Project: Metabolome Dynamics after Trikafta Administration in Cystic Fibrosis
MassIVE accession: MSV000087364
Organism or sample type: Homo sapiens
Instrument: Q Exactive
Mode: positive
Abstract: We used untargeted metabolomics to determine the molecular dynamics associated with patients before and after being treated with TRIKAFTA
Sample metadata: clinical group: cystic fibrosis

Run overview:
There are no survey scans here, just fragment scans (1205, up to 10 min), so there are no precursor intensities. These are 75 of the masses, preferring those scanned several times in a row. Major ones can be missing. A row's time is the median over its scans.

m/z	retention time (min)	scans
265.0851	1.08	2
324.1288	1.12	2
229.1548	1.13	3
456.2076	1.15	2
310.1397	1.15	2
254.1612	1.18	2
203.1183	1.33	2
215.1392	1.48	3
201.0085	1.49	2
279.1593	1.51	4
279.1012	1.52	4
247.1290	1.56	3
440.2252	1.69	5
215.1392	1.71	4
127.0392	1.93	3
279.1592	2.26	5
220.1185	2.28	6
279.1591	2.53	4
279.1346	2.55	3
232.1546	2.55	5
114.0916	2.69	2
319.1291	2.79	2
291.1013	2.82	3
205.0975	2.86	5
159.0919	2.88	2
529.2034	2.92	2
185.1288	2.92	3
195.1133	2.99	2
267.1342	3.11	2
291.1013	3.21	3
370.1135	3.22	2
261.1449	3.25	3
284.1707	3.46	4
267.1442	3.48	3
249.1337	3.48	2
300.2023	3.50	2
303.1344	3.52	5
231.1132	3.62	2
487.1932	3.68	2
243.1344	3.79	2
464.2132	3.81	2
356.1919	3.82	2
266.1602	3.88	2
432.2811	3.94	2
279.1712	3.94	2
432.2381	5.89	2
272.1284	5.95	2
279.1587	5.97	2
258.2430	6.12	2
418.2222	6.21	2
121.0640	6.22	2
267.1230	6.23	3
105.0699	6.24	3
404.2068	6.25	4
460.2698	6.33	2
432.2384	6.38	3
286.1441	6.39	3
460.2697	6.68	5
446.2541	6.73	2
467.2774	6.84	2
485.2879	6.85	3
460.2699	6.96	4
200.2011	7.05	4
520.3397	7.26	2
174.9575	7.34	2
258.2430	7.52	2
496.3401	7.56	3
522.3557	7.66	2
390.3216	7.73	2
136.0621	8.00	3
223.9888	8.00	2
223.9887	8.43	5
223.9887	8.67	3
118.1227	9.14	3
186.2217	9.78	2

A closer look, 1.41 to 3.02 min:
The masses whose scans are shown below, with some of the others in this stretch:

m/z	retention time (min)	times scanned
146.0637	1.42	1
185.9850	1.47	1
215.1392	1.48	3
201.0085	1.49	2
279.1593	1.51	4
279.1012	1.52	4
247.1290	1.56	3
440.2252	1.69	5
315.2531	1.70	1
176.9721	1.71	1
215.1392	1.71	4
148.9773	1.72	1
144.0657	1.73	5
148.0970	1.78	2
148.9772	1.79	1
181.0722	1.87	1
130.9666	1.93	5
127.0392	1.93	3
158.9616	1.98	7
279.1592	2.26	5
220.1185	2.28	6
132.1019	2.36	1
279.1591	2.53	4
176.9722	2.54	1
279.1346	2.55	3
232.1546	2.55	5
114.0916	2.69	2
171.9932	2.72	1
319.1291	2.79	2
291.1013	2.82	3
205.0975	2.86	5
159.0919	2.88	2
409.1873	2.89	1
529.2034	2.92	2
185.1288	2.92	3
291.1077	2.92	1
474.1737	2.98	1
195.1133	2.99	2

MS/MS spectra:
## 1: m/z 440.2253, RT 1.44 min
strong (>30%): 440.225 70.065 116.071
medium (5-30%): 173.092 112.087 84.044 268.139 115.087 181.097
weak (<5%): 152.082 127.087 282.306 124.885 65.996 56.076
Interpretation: C18H30N7O6+; most likely C18H29N7O6 as [M+H]+. No structure assigned. Estimated probability 0.97. Likely class: Polypeptides.
Peaks: 70.065: C4H8N+; 84.044: C4H6NO+; 112.087: C5H10N3+; 115.087: C5H11N2O+; 116.071: C5H10NO2+; 127.087: C6H11N2O+; 152.082: C7H10N3O+; 173.092: C7H13N2O3+; 181.097: C9H13N2O2+; 440.225: precursor
Candidates for C18H29N7O6 [M+H]+, with the chance of each: 21% N=C(N)NCCCC(NC(=O)C1CCC(=O)N1)C(=O)NCC(=O)N1CCCC1C(=O)O (in silico); 79% something else

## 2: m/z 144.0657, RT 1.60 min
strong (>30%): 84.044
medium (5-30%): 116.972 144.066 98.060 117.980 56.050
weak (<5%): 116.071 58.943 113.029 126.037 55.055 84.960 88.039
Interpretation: Composition C6H10NO3+; not identified further. Estimated probability 1.00.
Peaks: 56.050: C3H6N+ (C3H4O3 lost); 84.044: C4H6NO+ (C2H4O2 lost); 98.060: C5H8NO+ (CH2O2 lost); 116.071: C5H10NO2+ (CO lost); 144.066: precursor
Candidates, with the chance of each: 36% Methyl L-pyroglutamate, COC(=O)C1CCC(O)=N1 as [M+H]+; 5% Glutamic acid gamma methyl ester, COC(=O)CCC(N)C(=O)O as [M+H-H2O]+; 4% methyl glutamate, COC(=O)C(N)CCC(=O)O as [M+H-H2O]+; 55% something else

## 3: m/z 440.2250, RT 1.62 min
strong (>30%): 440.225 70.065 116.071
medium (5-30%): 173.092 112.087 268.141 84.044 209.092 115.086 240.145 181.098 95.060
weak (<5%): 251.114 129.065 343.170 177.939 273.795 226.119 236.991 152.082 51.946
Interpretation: C18H30N7O6+; most likely C18H29N7O6 as [M+H]+. No structure assigned. Estimated probability 0.98. Likely class: Polypeptides.
Peaks: 70.065: C4H8N+; 84.044: C4H6NO+; 95.060: C5H7N2+; 112.087: C5H10N3+; 115.086: C5H11N2O+; 116.071: C5H10NO2+; 129.065: C5H9N2O2+; 152.082: C7H10N3O+; 173.092: C7H13N2O3+; 181.098: C9H13N2O2+; 209.092: C10H13N2O3+; 226.119: C10H16N3O3+; 240.145: C10H18N5O2+; 251.114: C11H15N4O3+ (C7H15N3O3 lost); 268.141: C11H18N5O3+ (C7H12N2O3 lost); 440.225: precursor
Candidates for C18H29N7O6 [M+H]+, with the chance of each: 21% N=C(N)NCCCC(NC(=O)C1CCC(=O)N1)C(=O)NCC(=O)N1CCCC1C(=O)O (in silico); 79% something else

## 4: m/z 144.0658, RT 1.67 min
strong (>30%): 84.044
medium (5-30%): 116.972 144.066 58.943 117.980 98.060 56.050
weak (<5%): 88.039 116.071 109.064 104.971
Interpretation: Composition C6H10NO3+; not identified further. Estimated probability 1.00.
Peaks: 56.050: C3H6N+ (C3H4O3 lost); 84.044: C4H6NO+ (C2H4O2 lost); 98.060: C5H8NO+ (CH2O2 lost); 144.066: precursor
Candidates, with the chance of each: 35% Methyl L-pyroglutamate, COC(=O)C1CCC(O)=N1 as [M+H]+; 5% Glutamic acid gamma methyl ester, COC(=O)CCC(N)C(=O)O as [M+H-H2O]+; 4% methyl glutamate, COC(=O)C(N)CCC(=O)O as [M+H-H2O]+; 56% something else

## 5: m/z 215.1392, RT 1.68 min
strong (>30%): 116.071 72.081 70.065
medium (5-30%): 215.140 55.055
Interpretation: Likely Valylproline, CC(C)C(N)C(=O)N1CCCC1C(=O)O or a close isomer (C10H18N2O3, [M+H]+). Estimated probability 0.77.
Peaks: 55.055: C4H7+ (C6H12N2O3 lost); 70.065: C4H8N+ (C6H11NO3 lost); 72.081: C4H10N+ (C6H9NO3 lost); 116.071: C5H10NO2+ (C5H9NO lost); 215.140: precursor

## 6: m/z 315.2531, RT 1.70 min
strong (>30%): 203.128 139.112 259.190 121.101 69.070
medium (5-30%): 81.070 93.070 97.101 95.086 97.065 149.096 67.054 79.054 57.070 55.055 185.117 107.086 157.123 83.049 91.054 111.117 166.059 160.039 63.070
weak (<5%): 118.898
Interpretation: Dibutyl sebacate, C18H34O4, [M+H]+, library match (level 2). SMILES CCCCOC(=O)CCCCCCCCC(=O)OCCCC Regioisomers cannot be ruled out by MS2.
Peaks: 55.055: C4H7+; 57.070: C4H9+; 67.054: C5H7+; 69.070: C5H9+; 79.054: C6H7+; 81.070: C6H9+; 83.049: C5H7O+; 91.054: C7H7+; 93.070: C7H9+; 95.086: C7H11+; 97.065: C6H9O+; 97.101: C7H13+; 107.086: C8H11+; 111.117: C8H15+; 121.101: C9H13+; 139.112: C9H15O+ (C9H20O3 lost); 149.096: C10H13O+; 157.123: C9H17O2+ (C9H18O2 lost); 185.117: C10H17O3+ (C8H18O lost); 203.128: C10H19O4+ (C8H16 lost); 259.190: C14H27O4+ (C4H8 lost)

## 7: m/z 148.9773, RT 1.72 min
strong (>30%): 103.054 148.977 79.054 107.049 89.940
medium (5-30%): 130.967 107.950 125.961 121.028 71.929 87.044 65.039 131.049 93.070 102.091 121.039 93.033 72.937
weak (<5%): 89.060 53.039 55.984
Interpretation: Likely iron adduct ion: FeC2H7NO3+. Estimated probability 0.97.

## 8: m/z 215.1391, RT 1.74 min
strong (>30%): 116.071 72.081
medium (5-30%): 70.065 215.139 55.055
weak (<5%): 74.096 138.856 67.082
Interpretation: Likely Valylproline, CC(C)C(N)C(=O)N1CCCC1C(=O)O or a close isomer (C10H18N2O3, [M+H]+). Estimated probability 0.76.
Peaks: 55.055: C4H7+ (C6H12N2O3 lost); 70.065: C4H8N+ (C6H11NO3 lost); 72.081: C4H10N+ (C6H9NO3 lost); 74.096: C4H12N+ (C6H7NO3 lost); 116.071: C5H10NO2+ (C5H9NO lost); 215.139: precursor

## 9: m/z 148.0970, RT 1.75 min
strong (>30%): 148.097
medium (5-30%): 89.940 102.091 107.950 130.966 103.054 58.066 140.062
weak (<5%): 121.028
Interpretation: Best ion formula, uncertain: C6H14NO3+.

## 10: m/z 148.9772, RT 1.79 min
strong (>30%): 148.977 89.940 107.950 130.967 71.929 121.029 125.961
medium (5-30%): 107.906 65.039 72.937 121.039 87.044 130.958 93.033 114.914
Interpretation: Reads as inorganic or metal-containing ion. Estimated probability 0.80.

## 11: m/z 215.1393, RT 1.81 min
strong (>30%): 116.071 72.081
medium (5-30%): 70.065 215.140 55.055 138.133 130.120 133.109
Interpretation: Likely Valylproline, CC(C)C(N)C(=O)N1CCCC1C(=O)O or a close isomer (C10H18N2O3, [M+H]+). Estimated probability 0.76.
Peaks: 55.055: C4H7+ (C6H12N2O3 lost); 70.065: C4H8N+ (C6H11NO3 lost); 72.081: C4H10N+ (C6H9NO3 lost); 116.071: C5H10NO2+ (C5H9NO lost); 215.140: precursor

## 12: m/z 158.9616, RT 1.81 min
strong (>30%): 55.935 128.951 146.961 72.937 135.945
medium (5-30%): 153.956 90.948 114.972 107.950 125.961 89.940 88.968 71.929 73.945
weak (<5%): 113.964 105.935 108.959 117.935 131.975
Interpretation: Reads as salt cluster ion. Estimated probability 0.80.

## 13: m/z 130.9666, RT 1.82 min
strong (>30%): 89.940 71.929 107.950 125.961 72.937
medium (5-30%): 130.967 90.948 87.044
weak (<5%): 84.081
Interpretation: Reads as inorganic or metal-containing ion. Estimated probability 0.80.

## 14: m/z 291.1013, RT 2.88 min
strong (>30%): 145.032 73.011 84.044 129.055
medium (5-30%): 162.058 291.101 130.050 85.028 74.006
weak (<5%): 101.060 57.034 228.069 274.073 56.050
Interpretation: [M+H]+ of C11H18N2O5S; best candidate, uncertain: CC=CSCC(NC(=O)CCC(N)C(=O)O)C(=O)O. Estimated probability 0.62.
Peaks: 73.011: C3H5S+; 74.006: C2H4NS+; 84.044: C4H6NO+; 85.028: C4H5O2+; 101.060: C5H9O2+ (C6H10N2O3S lost); 129.055: C6H9O3+ (C5H10N2O2S lost); 130.050: C5H8NO3+ (C6H11NO2S lost); 145.032: C6H9O2S+ (C5H10N2O3 lost); 162.058: C6H12NO2S+ (C5H7NO3 lost); 291.101: precursor
Candidates for C11H18N2O5S [M+H]+, with the chance of each: 62% CC=CSCC(NC(=O)CCC(N)C(=O)O)C(=O)O; 38% something else

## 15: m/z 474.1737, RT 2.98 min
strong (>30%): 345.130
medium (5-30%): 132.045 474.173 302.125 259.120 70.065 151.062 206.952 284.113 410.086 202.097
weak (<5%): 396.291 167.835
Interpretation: [M+H]+ of C20H23N7O7; best candidate, uncertain: Folinic acid, Nc1nc(=O)c2c([nH]1)NCC(CNc1ccc(C(=O)NC(CCC(=O)O)C(=O)O)cc1)N2C=O. Estimated probability 0.56.
Peaks: 70.065: C4H8N+; 132.045: C8H6NO+; 151.062: C6H7N4O+; 202.097: C11H12N3O+; 259.120: C13H15N4O2+; 284.113: C13H18NO6+ (C7H6N6O lost); 302.125: C14H16N5O3+ (C6H8N2O4 lost); 345.130: C15H17N6O4+ (C5H7NO3 lost); 474.173: precursor
Candidates for C20H23N7O7 [M+H]+, with the chance of each: 56% Folinic acid, Nc1nc(=O)c2c([nH]1)NCC(CNc1ccc(C(=O)NC(CCC(=O)O)C(=O)O)cc1)N2C=O; 15% CN1C(=O)c2nc(N)nc(=O)n2CC1CNc1ccc(C(=O)NC(CCC(=O)O)C(=O)O)cc1; 5% 10-Formyltetrahydrofolate, Nc1nc2c(c(=O)[nH]1)NC(CN(C=O)c1ccc(C(=O)NC(CCC(=O)O)C(=O)O)cc1)CN2; 5% Nc1nc(O)c2c(n1)NC(CNc1ccc(C(=O)NC(CCC(=O)O)C(=O)O)cc1)CN2C=O; 19% something else

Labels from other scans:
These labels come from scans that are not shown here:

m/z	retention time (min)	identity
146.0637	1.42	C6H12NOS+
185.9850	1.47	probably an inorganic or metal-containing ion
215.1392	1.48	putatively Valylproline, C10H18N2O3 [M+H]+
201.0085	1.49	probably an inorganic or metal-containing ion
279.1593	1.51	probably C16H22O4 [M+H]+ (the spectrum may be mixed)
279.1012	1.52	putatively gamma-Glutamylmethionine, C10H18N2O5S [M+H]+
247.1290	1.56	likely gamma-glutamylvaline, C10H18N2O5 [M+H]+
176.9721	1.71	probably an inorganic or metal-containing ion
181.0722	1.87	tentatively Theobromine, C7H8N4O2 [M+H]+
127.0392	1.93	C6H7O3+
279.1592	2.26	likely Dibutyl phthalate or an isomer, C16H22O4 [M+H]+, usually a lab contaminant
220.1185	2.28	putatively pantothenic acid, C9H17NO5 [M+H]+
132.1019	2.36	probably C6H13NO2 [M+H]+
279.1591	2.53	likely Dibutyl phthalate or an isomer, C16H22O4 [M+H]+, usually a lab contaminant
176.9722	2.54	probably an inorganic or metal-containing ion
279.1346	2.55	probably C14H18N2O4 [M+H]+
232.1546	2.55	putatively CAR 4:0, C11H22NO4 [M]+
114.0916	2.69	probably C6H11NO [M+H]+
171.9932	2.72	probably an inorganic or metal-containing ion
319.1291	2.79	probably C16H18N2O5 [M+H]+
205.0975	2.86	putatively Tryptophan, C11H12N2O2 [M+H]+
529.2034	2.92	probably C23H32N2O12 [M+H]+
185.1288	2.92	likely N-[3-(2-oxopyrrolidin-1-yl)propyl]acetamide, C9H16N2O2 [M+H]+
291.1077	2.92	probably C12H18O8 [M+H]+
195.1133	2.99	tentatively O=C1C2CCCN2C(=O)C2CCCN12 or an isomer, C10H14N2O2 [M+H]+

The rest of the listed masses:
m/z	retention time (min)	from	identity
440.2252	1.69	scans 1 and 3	probably C18H29N7O6 [M+H]+
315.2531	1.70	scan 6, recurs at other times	putatively Dibutyl sebacate, C18H34O4 [M+H]+, usually a lab contaminant (perhaps background, or a peak's tail)
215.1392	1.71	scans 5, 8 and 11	likely Valylproline or an isomer, C10H18N2O3 [M+H]+
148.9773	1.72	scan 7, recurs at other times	probably an iron adduct ion (perhaps background, or a peak's tail)
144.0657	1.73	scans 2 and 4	C6H10NO3+
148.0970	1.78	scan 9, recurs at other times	tentatively C6H14NO3+ (perhaps background, or a peak's tail)
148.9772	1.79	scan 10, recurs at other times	probably an inorganic or metal-containing ion (perhaps background, or a peak's tail)
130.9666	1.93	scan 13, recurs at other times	probably an inorganic or metal-containing ion (perhaps background, or a peak's tail)
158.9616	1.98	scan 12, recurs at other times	probably a salt cluster ion (perhaps background, or a peak's tail)
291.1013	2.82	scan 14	tentatively CC=CSCC(NC(=O)CCC(N)C(=O)O)C(=O)O, C11H18N2O5S [M+H]+
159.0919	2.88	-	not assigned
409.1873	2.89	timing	probably [2M+H]+ of the molecule that gives 205.0975 (putatively Tryptophan)
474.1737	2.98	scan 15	tentatively Folinic acid, C20H23N7O7 [M+H]+

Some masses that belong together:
- At 2.86 min, 2 masses probably come from one molecule, putatively Tryptophan (C11H12N2O2): 205.0975 [M+H]+ and 409.1873 [2M+H]+.